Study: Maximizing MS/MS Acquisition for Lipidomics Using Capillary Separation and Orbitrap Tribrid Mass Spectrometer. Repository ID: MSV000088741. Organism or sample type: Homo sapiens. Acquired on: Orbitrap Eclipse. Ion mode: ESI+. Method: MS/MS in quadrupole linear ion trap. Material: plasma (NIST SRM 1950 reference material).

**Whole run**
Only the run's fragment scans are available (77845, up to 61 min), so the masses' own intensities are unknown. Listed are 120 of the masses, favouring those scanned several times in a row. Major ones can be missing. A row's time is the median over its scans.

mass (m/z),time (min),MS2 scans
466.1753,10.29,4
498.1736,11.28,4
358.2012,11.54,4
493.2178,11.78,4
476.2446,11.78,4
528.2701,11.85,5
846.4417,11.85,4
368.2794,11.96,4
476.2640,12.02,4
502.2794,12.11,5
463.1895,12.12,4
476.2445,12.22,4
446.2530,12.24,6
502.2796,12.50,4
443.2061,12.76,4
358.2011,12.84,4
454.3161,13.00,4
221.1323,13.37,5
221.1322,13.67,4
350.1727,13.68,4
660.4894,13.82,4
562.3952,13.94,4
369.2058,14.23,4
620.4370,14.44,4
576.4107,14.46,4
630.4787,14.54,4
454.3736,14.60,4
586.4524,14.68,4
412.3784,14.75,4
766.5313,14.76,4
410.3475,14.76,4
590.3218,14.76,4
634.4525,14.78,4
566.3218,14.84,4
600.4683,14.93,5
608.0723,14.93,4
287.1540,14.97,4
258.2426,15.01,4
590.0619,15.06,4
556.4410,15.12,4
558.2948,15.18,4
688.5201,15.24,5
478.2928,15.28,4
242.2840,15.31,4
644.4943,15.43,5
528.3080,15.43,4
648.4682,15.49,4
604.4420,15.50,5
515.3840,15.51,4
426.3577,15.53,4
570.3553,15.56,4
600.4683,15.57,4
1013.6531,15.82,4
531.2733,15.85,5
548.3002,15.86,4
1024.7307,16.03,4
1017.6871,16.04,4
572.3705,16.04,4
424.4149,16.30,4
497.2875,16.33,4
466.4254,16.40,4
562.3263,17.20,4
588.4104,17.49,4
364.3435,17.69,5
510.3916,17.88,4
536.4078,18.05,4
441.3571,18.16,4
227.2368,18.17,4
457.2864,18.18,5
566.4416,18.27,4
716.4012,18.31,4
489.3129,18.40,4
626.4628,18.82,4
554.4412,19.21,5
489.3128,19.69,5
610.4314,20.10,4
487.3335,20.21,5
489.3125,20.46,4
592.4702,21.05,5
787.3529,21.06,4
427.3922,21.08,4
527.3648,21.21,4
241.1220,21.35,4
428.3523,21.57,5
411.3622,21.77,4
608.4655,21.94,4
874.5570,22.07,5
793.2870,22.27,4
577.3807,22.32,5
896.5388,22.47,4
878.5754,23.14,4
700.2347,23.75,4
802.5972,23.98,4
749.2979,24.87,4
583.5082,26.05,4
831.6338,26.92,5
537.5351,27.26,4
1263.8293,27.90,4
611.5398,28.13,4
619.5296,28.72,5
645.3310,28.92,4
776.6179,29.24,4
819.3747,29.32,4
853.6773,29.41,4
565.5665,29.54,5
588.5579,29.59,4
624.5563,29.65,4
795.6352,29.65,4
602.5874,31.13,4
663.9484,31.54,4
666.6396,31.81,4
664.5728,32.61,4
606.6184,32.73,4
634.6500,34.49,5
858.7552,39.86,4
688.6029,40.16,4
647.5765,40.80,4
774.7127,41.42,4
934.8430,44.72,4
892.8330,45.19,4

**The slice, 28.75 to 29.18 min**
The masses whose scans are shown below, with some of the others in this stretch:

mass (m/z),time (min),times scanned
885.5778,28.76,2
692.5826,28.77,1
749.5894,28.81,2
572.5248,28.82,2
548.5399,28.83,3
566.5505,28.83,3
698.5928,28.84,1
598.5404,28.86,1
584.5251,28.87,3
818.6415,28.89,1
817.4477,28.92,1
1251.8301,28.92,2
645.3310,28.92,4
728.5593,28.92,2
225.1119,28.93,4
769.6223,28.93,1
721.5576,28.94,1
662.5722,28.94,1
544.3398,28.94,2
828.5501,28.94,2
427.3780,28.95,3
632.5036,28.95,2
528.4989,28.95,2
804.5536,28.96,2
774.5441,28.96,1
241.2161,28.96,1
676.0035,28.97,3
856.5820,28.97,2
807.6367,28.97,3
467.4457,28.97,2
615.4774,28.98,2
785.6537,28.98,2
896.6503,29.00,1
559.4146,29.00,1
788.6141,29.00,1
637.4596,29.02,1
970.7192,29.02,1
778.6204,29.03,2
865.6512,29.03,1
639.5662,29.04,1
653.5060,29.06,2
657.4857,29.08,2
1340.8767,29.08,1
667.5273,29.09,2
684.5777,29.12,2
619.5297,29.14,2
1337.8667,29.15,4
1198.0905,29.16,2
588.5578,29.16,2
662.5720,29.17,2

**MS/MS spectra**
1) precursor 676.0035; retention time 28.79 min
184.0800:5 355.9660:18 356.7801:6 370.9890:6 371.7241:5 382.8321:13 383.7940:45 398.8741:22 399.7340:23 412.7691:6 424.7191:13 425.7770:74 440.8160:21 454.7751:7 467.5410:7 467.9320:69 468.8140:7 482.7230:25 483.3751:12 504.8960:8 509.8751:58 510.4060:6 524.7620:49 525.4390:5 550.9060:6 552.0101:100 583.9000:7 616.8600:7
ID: Likely inorganic or metal-containing ion.

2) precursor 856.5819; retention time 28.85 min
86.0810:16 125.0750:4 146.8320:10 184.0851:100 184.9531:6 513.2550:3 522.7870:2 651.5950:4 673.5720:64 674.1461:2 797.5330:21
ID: Probably PC 40:6, C48H84NO8P, as [M+Na]+. This ion alone may not settle the call.
Peak assignments:
m/z 673.5720 C41H78NaO5+ (loss of C7H6NO3P)
m/z 797.5330 C45H77NNaO7P+•

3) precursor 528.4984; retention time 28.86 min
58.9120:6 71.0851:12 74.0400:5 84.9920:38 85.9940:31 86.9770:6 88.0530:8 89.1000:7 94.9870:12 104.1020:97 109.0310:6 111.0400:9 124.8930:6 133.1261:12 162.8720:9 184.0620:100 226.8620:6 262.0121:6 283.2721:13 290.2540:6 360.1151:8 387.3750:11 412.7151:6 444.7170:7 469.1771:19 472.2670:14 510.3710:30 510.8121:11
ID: Ion formula probably C32H66NO4+.

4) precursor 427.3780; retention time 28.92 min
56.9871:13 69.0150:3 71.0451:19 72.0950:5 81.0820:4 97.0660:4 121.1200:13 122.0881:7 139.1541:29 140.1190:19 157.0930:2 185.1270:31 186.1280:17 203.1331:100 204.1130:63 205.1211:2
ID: Composition C26H51O4+; not identified further. This scan alone may not settle the call. Some main peaks are unassigned, so the spectrum may be mixed.

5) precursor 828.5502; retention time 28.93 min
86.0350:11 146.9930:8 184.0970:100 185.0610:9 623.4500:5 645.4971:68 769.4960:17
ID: Probably PC 38:6, C46H80NO8P, as [M+Na]+. This ion alone may not settle the call.
Peak assignments:
m/z 184.0970 C9H14NO3+

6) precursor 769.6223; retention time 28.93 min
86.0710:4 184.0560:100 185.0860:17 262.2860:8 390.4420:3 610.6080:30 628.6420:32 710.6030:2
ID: Ion formula probably C44H86N2O6P+. This scan alone may not settle the call. Some main peaks are unassigned, so the spectrum may be mixed.

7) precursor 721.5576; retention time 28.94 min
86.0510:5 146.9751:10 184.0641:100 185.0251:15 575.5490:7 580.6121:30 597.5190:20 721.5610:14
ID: Tentatively 1-palmitoyl-2-oleoyl-glycero-3-phosphoethanol, CCCCCCCCC=CCCCCCCCC(=O)OC(COC(=O)CCCCCCCCCCCCCCC)COP(=O)(O)OCC or a related isomer (C39H75O8P, [M+NH4]+). What was isolated is the M+1 isotope of that ion.

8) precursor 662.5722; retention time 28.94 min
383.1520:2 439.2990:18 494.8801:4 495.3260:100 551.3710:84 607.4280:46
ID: Ion formula probably C41H76NO5+. This scan alone may not settle the call. Some main peaks are unassigned, so the spectrum may be mixed.

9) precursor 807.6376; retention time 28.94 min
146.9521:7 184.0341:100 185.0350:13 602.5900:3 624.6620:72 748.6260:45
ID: Ion formula probably C45H89N2NaO6P+. This scan alone may not settle the call.

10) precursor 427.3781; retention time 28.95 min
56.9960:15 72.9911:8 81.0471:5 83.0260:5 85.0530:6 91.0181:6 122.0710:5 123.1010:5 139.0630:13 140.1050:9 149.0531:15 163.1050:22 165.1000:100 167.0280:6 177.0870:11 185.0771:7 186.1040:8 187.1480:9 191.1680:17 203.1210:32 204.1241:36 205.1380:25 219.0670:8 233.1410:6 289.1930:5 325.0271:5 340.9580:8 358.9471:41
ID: Composition C26H51O4+; not identified further. This scan alone may not settle the call. Some main peaks are unassigned, so the spectrum may be mixed.

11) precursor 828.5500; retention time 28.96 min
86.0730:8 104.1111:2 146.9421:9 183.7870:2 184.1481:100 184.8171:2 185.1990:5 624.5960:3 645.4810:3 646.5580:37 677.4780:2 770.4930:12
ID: Ion formula probably C46H80NNaO8P+. This ion alone may not settle the call. Some main peaks are unassigned, so the spectrum may be mixed.

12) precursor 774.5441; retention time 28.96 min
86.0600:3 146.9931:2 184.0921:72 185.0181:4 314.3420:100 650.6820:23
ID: Ion formula probably C43H78NNaO7P+.
Peak assignments:
m/z 314.3420 C20H44NO+

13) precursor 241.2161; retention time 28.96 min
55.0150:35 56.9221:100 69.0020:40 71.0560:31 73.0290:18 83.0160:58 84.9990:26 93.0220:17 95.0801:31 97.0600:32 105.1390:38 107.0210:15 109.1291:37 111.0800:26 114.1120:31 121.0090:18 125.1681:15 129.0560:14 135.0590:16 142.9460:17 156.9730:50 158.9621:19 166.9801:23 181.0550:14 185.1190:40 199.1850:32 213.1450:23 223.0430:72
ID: Ion formula probably C15H29O2+. Some main peaks are unassigned, so the spectrum may be mixed.

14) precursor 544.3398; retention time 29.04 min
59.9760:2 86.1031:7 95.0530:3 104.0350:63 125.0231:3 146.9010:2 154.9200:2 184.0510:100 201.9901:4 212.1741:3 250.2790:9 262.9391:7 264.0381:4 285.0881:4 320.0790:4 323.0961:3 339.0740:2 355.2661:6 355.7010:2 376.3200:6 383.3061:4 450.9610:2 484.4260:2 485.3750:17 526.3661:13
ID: Ion formula probably C28H51NO7P+.
Peak assignments:
m/z 376.3200 C24H42NO2+ (loss of C4H9O5P)

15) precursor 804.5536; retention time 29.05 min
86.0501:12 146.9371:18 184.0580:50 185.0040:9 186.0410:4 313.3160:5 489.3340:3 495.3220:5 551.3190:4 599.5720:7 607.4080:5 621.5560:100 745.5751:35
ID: Ion formula probably C44H80NNaO8P+. This scan alone may not settle the call.
Peak assignments:
m/z 184.0580 C6H11NNaO4+
m/z 495.3220 C28H48O5P+
m/z 599.5720 C39H76NaO2+
m/z 607.4080 C33H61NaO6P+ (loss of C11H19NO2)

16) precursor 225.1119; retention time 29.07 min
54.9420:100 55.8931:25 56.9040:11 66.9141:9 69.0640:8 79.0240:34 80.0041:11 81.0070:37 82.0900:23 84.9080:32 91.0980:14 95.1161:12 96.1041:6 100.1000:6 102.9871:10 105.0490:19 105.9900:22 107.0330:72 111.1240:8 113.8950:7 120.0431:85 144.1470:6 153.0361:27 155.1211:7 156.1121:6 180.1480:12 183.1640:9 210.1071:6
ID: Composition C12H17O4+; not identified further. This scan alone may not settle the call. Some main peaks are unassigned, so the spectrum may be mixed.

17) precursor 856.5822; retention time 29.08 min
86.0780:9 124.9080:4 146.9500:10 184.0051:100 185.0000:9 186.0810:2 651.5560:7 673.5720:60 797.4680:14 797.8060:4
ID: Tentatively the lipid PC 40:6 (C48H84NO8P, [M+Na]+). This ion alone may not settle the call.
Peak assignments:
m/z 673.5720 C41H78NaO5+ (loss of C7H6NO3P)

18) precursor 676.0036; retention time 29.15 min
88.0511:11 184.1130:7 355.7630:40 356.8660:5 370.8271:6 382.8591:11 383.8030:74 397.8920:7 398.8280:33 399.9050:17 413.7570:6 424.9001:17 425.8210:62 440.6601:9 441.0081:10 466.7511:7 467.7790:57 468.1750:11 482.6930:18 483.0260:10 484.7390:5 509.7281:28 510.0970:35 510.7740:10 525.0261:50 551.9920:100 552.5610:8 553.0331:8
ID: Likely inorganic or metal-containing ion.

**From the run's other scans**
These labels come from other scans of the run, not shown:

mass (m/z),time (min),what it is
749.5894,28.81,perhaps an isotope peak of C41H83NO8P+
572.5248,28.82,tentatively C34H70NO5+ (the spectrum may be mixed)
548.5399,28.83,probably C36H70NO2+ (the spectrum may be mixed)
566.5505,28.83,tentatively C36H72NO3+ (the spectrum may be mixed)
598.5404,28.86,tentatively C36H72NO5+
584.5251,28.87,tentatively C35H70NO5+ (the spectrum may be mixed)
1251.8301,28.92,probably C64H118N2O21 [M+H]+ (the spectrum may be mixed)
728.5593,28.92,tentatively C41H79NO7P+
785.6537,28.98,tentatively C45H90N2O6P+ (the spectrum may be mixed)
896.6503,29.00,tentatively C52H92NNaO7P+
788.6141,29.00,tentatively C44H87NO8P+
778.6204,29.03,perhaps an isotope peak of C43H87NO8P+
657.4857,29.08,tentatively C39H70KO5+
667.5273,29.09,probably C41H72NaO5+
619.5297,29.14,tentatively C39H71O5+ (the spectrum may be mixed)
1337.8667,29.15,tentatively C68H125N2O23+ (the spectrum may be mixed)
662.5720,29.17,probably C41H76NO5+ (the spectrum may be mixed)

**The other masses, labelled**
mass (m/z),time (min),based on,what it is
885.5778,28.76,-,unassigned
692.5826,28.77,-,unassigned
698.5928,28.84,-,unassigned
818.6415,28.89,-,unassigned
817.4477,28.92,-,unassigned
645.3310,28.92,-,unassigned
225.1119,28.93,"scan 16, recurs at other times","probably C12H17O4+ (the spectrum may be mixed) (perhaps background, or a peak's tail)"
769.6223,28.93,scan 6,tentatively C44H86N2O6P+ (the spectrum may be mixed)
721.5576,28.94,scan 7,perhaps an isotope peak of C39H79NO8P+
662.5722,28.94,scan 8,tentatively C41H76NO5+ (the spectrum may be mixed)
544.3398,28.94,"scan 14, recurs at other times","tentatively C28H51NO7P+ (perhaps background, or a peak's tail)"
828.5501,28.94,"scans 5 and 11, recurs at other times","likely PC 38:6, C46H80NO8P [M+Na]+ (perhaps background, or a peak's tail)"
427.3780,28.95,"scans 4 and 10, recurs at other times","probably C26H51O4+ (the spectrum may be mixed) (perhaps background, or a peak's tail)"
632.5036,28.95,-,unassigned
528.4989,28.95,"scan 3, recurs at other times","tentatively C32H66NO4+ (perhaps background, or a peak's tail)"
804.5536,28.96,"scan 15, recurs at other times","tentatively C44H80NNaO8P+ (perhaps background, or a peak's tail)"
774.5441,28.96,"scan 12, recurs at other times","tentatively C43H78NNaO7P+ (perhaps background, or a peak's tail)"
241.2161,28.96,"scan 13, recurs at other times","tentatively C15H29O2+ (the spectrum may be mixed) (perhaps background, or a peak's tail)"
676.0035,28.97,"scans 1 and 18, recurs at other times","probably an inorganic or metal-containing ion (perhaps background, or a peak's tail)"
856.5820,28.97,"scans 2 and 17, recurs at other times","likely PC 40:6, C48H84NO8P [M+Na]+ (perhaps background, or a peak's tail)"
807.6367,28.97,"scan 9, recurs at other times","tentatively C45H89N2NaO6P+ (perhaps background, or a peak's tail)"
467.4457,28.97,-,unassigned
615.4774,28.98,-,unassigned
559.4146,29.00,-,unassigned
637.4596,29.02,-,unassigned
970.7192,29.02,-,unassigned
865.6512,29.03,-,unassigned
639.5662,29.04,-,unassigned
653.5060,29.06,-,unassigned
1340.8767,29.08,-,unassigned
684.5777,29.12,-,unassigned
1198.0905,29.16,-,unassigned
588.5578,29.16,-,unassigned